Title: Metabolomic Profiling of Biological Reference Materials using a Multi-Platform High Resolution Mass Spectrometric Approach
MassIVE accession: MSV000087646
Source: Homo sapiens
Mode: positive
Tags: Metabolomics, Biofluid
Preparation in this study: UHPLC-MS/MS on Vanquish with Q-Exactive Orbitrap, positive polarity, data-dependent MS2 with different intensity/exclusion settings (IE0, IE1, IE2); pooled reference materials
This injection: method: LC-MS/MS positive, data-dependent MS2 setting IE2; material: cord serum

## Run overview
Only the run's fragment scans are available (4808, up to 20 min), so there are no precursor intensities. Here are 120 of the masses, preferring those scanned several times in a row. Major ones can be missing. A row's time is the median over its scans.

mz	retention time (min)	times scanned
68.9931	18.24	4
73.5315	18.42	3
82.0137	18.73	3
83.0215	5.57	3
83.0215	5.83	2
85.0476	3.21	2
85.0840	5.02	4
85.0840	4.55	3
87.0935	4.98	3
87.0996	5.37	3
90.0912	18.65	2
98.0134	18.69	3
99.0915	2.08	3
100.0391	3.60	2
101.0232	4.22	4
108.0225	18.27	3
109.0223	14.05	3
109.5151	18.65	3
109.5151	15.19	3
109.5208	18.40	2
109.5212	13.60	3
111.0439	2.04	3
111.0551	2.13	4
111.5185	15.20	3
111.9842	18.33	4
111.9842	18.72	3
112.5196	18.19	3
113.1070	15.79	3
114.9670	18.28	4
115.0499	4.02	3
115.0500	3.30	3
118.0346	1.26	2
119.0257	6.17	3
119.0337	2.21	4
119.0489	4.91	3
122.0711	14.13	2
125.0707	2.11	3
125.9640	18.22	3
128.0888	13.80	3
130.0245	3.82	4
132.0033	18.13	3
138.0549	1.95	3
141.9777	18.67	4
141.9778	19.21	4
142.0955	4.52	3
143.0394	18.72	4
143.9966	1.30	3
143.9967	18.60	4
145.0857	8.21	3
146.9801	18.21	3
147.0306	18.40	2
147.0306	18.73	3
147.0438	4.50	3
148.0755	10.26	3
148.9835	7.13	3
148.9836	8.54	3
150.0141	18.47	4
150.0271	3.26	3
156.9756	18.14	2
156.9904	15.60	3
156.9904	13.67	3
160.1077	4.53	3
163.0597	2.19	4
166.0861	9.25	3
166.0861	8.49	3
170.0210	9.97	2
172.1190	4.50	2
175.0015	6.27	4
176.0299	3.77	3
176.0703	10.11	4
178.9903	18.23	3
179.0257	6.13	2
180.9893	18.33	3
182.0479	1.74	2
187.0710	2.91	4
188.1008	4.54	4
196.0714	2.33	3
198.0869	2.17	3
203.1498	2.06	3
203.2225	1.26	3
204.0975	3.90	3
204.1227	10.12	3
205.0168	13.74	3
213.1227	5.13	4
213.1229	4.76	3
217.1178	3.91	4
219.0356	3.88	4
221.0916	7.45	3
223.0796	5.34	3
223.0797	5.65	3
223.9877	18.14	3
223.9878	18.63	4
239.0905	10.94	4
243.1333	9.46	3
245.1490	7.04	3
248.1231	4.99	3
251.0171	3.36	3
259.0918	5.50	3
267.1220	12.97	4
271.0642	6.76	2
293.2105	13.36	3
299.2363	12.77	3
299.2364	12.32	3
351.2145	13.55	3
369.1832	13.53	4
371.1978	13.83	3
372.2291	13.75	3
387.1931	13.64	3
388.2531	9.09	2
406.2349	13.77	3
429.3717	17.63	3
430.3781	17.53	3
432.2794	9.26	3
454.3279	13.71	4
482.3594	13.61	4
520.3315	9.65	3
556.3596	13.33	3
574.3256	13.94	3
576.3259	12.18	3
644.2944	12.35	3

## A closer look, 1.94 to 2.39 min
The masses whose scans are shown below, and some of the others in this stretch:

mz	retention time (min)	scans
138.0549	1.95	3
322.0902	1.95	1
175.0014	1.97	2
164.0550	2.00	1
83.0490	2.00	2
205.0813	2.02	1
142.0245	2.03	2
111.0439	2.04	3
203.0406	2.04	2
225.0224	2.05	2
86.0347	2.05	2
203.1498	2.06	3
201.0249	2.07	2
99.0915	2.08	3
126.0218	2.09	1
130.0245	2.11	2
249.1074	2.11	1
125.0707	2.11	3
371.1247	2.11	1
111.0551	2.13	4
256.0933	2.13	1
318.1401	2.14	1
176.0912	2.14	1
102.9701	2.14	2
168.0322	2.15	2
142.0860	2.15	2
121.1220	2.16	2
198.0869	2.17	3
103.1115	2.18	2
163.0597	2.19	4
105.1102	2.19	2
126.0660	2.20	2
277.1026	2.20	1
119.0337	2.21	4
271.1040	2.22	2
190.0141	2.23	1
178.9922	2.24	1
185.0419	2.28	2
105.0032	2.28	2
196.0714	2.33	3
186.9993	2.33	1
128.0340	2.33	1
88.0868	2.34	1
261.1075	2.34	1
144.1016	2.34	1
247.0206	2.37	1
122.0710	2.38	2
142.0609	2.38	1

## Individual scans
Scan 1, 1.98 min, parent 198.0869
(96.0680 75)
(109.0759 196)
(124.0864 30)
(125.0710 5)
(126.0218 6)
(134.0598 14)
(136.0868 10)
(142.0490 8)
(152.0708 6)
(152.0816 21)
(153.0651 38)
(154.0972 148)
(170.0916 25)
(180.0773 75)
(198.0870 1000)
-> [M+H]+ of C8H11N3O3, probably 2-formamido-3-(3-methylimidazol-4-yl)propanoic acid, Cn1cncc1CC(NC=O)C(=O)O. Estimated probability 0.72. Class: Carboxylic acids and derivatives.
Structure candidates for C8H11N3O3 [M+H]+, most likely first: 2-formamido-3-(3-methylimidazol-4-yl)propanoic acid, Cn1cncc1CC(NC=O)C(=O)O 0.72; something else 0.28
Peaks: 198.0870: precursor; 180.0773: C8H10N3O2+; 170.0916: C7H12N3O2+; 154.0972: C7H12N3O+; 153.0651: C7H9N2O2+; 152.0816: C7H10N3O+; 136.0868: C7H10N3+; 124.0864: C6H10N3+; 109.0759: C6H9N2+

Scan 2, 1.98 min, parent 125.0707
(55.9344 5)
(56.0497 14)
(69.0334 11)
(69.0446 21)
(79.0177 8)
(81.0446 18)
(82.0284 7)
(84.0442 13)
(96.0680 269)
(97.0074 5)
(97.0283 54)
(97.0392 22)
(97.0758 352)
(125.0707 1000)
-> C6H9N2O+; most likely C6H8N2O as [M+H]+. No structure assigned. Estimated probability 0.86.
Structure candidates for C6H8N2O [M+H]+, most likely first: 2-(3-methylimidazol-4-yl)acetaldehyde, Cn1cncc1CC=O 0.07; Cn1cnc(CC=O)c1 0.03; something else 0.90
Peaks: 125.0707: precursor; 97.0758: C5H9N2+; 97.0392: C4H5N2O+; 81.0446: C4H5N2+; 69.0446: C3H5N2+

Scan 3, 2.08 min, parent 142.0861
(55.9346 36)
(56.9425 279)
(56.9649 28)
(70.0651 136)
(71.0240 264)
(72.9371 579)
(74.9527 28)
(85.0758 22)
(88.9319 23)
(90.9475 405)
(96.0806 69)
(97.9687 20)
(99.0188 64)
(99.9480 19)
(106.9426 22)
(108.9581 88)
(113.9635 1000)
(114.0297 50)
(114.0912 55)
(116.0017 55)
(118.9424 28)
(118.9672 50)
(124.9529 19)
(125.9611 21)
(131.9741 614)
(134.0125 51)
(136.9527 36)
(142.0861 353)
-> Ion formula probably C7H12NO2+. Some main peaks are unassigned, so the spectrum may be mixed.

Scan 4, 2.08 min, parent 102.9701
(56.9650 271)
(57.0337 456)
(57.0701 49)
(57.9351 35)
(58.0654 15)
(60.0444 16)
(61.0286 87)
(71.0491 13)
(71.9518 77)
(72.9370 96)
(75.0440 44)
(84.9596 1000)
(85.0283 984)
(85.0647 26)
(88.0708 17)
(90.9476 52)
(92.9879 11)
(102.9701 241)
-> Reads as inorganic or metal-containing ion. Estimated probability 0.80.

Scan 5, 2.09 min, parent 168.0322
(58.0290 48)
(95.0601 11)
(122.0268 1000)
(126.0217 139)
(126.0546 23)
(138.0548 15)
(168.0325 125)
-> C4H10NO4S+; most likely C4H9NO4S as [M+H]+. No structure assigned. Estimated probability 0.88.
Peaks: 168.0325: precursor; 126.0217: C2H8NO3S+; 122.0268: C3H8NO2S+; 58.0290: C2H4NO+

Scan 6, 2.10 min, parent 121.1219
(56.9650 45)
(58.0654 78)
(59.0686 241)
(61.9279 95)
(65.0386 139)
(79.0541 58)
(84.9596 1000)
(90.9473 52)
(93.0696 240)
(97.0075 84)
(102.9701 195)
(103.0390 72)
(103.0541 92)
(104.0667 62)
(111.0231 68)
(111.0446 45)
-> Ion formula probably C6H17O2+. Another ion of the same compound would help confirm this. Some main peaks are unassigned, so the spectrum may be mixed.

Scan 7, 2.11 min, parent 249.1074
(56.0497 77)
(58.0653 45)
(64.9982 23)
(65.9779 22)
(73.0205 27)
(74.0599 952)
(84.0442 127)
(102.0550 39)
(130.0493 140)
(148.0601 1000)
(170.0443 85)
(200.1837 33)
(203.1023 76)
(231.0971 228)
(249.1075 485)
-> Tentatively Thr-Glu, CC(O)C(N)C(=O)NC(CCC(=O)O)C(=O)O or a related isomer (C9H16N2O6, [M+H]+). Estimated probability 0.53. Class: Carboxylic acids and derivatives.
Peaks: 249.1075: precursor; 231.0971: C9H15N2O5+; 203.1023: C8H15N2O4+; 170.0443: C7H8NO4+; 148.0601: C5H10NO4+; 130.0493: C5H8NO3+; 84.0442: C4H6NO+; 74.0599: C3H8NO+; 58.0653: C3H8N+; 56.0497: C3H6N+

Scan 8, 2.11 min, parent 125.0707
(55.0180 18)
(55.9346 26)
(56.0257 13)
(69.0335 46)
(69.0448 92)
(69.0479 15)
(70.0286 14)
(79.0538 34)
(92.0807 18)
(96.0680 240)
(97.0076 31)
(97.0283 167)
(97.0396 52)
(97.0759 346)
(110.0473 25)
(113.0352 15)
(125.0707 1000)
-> C6H9N2O+; most likely C6H8N2O as [M+H]+. No structure assigned. Estimated probability 0.85.
Structure candidates for C6H8N2O [M+H]+, most likely first: 2-(3-methylimidazol-4-yl)acetaldehyde, Cn1cncc1CC=O 0.07; Cn1cnc(CC=O)c1 0.03; something else 0.90
Peaks: 125.0707: precursor; 97.0759: C5H9N2+; 97.0396: C4H5N2O+; 69.0448: C3H5N2+; 69.0335: C4H5O+; 55.0180: C3H3O+

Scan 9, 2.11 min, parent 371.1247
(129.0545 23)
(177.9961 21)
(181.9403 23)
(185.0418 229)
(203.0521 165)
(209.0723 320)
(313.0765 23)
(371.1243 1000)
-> Mass differences fit C6H10O5 to 209.0723. Low-mass fragments fit 129.0545 C6H9O3+.

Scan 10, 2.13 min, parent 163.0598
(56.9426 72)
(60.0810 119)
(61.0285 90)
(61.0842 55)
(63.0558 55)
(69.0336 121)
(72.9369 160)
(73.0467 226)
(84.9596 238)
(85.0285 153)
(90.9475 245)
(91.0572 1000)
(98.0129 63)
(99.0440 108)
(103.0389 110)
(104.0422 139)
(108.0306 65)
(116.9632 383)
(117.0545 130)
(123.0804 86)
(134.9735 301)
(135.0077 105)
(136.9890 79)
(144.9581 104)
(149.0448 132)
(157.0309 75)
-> Ion formula probably C6H11O5+. Some main peaks are unassigned, so the spectrum may be mixed.

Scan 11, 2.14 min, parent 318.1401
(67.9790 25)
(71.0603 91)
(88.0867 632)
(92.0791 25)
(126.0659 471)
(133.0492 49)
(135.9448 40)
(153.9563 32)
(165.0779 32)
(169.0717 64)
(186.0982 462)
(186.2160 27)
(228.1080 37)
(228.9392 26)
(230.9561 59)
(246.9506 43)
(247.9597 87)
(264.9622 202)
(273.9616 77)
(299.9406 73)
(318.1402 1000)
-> Mass differences fit C5H8O4 to 186.0982. Low-mass fragments fit 169.0717 C6H9N4O2+, 126.0659 C5H8N3O+, 88.0867 C3H10N3+, 71.0603 C3H7N2+. Formula candidates: C11H20N5O6+, score 0.25.

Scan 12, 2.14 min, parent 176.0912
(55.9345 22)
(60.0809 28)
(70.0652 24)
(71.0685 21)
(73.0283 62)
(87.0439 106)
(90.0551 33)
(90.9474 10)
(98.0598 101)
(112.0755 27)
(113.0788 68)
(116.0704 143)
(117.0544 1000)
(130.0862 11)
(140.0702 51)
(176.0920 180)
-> C7H14NO4+; most likely C7H13NO4 as [M+H]+. No structure assigned. Estimated probability 0.97. Class: Carboxylic acids and derivatives.
Structure candidates for C7H13NO4 [M+H]+, most likely first: Spermidic acid, O=C(O)CCCNCCC(=O)O 0.27; CC(CC(=O)O)NC(C)C(=O)O 0.11; something else 0.62
Peaks: 176.0920: precursor; 140.0702: C7H10NO2+; 117.0544: C5H9O3+; 116.0704: C5H10NO2+; 98.0598: C5H8NO+; 87.0439: C4H7O2+; 73.0283: C3H5O2+

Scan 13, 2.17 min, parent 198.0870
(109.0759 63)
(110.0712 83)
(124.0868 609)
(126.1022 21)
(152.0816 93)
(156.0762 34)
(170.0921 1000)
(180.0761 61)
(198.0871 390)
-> The ion is C8H12N3O3+. Estimated probability 1.00. Class: Carboxylic acids and derivatives.
Peaks: 198.0871: precursor; 180.0761: C8H10N3O2+; 170.0921: C7H12N3O2+; 152.0816: C7H10N3O+; 124.0868: C6H10N3+; 110.0712: C5H8N3+; 109.0759: C6H9N2+

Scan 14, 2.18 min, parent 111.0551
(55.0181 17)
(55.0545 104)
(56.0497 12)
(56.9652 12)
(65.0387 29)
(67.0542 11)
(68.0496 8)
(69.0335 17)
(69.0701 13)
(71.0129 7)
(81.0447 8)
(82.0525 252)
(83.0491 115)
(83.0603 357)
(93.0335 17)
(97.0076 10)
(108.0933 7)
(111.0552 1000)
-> [M+H]+ of C5H6N2O, probably Imidazole-4-acetaldehyde, O=CCc1c[nH]cn1. Estimated probability 0.71. Class: Azoles.
Structure candidates for C5H6N2O [M+H]+, most likely first: Imidazole-4-acetaldehyde, O=CCc1c[nH]cn1 0.71; 1,2-dihydropyrazine-2-carbaldehyde, O=CC1C=NC=CN1 0.04; something else 0.25
Peaks: 111.0552: precursor; 83.0603: C4H7N2+; 69.0335: C4H5O+; 55.0545: C4H7+; 55.0181: C3H3O+

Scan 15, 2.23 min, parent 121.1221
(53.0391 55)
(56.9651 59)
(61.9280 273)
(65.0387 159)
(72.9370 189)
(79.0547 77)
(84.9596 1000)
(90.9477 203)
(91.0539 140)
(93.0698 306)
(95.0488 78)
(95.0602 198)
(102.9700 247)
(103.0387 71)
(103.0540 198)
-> The ion is C6H17O2+. Another ion of the same compound would help confirm this. Some main peaks are unassigned, so the spectrum may be mixed.

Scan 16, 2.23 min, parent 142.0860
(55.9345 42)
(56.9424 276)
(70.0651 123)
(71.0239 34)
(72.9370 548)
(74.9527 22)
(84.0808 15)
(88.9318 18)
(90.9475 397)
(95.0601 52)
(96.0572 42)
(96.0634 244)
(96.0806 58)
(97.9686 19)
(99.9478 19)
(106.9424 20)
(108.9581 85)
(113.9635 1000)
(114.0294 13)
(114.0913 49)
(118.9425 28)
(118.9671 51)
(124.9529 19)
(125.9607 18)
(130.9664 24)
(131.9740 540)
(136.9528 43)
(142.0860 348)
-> Ion formula probably C7H12NO2+. Some main peaks are unassigned, so the spectrum may be mixed.

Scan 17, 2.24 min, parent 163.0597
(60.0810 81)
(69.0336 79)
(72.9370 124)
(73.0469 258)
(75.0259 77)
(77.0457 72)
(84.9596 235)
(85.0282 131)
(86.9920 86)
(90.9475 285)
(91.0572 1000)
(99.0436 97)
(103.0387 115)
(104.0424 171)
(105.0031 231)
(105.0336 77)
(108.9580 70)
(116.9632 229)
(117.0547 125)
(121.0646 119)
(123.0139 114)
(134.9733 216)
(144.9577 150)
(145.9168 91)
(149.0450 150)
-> Ion formula probably C6H11O5+. Some main peaks are unassigned, so the spectrum may be mixed.

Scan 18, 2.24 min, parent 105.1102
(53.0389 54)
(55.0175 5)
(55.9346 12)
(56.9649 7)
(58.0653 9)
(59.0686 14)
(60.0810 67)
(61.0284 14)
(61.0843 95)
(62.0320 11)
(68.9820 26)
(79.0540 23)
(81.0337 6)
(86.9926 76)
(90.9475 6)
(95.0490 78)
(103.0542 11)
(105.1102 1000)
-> The ion is C5H14NO+. What was isolated is the M+1 isotope of that ion.

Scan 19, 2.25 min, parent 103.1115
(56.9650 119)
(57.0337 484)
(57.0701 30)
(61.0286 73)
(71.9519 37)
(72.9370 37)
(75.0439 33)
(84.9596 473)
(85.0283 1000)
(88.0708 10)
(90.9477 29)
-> C6H15O+; most likely C6H14O as [M+H]+. No structure assigned. Some main peaks are unassigned, so the spectrum may be mixed.

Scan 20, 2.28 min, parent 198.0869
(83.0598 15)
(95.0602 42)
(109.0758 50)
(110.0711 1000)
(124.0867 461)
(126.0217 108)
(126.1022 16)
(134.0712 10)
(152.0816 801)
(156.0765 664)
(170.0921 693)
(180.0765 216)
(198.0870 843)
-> The ion is C8H12N3O3+. Estimated probability 1.00. Class: Carboxylic acids and derivatives.
Peaks: 198.0870: precursor; 180.0765: C8H10N3O2+; 170.0921: C7H12N3O2+; 156.0765: C6H10N3O2+; 152.0816: C7H10N3O+; 124.0867: C6H10N3+; 110.0711: C5H8N3+; 109.0758: C6H9N2+; 95.0602: C5H7N2+

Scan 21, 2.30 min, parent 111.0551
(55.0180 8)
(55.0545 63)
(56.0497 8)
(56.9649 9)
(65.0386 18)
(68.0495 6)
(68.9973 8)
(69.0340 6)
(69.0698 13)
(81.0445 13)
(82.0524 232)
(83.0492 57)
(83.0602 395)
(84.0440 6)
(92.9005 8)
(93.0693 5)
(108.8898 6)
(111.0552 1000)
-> C5H7N2O+; most likely C5H6N2O as [M+H]+. No structure assigned. Estimated probability 0.99. Class: Azoles.
Structure candidates for C5H6N2O [M+H]+, most likely first: Imidazole-4-acetaldehyde, O=CCc1c[nH]cn1 0.41; 1,2-dihydropyrazine-2-carbaldehyde, O=CC1C=NC=CN1 0.04; something else 0.55
Peaks: 111.0552: precursor; 83.0602: C4H7N2+; 55.0545: C4H7+

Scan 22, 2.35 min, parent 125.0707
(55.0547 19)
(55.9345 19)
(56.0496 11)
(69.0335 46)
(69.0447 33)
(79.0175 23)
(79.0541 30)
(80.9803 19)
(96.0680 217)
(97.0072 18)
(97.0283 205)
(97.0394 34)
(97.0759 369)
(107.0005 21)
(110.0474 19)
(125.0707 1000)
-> C6H9N2O+; most likely C6H8N2O as [M+H]+. No structure assigned. Estimated probability 0.86.
Structure candidates for C6H8N2O [M+H]+, most likely first: 2-(3-methylimidazol-4-yl)acetaldehyde, Cn1cncc1CC=O 0.07; Cn1cnc(CC=O)c1 0.03; something else 0.90
Peaks: 125.0707: precursor; 97.0759: C5H9N2+; 97.0394: C4H5N2O+; 79.0175: C5H3O+; 69.0447: C3H5N2+; 69.0335: C4H5O+; 55.0547: C4H7+

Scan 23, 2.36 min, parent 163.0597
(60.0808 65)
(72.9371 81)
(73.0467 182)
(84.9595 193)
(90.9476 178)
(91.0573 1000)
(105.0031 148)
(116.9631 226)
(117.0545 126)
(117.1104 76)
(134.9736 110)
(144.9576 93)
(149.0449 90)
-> Ion formula probably C6H11O5+. Some main peaks are unassigned, so the spectrum may be mixed.

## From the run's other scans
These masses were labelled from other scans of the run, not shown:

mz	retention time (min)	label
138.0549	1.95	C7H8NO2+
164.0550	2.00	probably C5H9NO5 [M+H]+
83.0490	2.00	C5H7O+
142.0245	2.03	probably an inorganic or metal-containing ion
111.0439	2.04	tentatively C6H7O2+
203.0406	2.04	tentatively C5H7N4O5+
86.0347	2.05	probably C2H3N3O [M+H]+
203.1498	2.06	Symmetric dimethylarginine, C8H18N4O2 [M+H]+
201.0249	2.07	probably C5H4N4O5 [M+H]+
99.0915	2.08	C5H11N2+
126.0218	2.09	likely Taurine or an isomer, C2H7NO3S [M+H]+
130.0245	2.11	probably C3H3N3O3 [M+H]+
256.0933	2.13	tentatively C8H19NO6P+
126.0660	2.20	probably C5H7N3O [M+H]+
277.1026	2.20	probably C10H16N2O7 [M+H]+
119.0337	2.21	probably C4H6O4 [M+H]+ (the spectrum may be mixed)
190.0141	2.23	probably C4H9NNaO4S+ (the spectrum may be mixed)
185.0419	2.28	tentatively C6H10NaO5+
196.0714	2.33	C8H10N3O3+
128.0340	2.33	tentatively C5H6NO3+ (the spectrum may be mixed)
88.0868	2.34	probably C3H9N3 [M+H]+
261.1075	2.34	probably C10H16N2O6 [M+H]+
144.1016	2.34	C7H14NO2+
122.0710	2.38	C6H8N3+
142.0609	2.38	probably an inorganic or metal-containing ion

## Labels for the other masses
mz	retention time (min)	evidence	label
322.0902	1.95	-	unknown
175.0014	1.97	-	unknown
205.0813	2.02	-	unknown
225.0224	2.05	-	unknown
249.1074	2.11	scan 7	tentatively Thr-Glu or an isomer, C9H16N2O6 [M+H]+
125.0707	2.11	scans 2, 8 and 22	probably C6H8N2O [M+H]+
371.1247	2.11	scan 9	unknown
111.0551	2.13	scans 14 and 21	likely Imidazole-4-acetaldehyde, C5H6N2O [M+H]+
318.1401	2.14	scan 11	unknown
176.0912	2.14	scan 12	probably C7H13NO4 [M+H]+
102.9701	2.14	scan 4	probably an inorganic or metal-containing ion
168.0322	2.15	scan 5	probably C4H9NO4S [M+H]+
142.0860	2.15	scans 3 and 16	tentatively C7H12NO2+ (the spectrum may be mixed)
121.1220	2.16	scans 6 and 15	tentatively C6H17O2+ (the spectrum may be mixed)
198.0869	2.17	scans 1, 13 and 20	likely 2-formamido-3-(3-methylimidazol-4-yl)propanoic acid, C8H11N3O3 [M+H]+
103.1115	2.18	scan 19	probably C6H14O [M+H]+ (the spectrum may be mixed)
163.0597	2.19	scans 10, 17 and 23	tentatively C6H11O5+ (the spectrum may be mixed)
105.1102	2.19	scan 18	perhaps an isotope peak of C5H14NO+
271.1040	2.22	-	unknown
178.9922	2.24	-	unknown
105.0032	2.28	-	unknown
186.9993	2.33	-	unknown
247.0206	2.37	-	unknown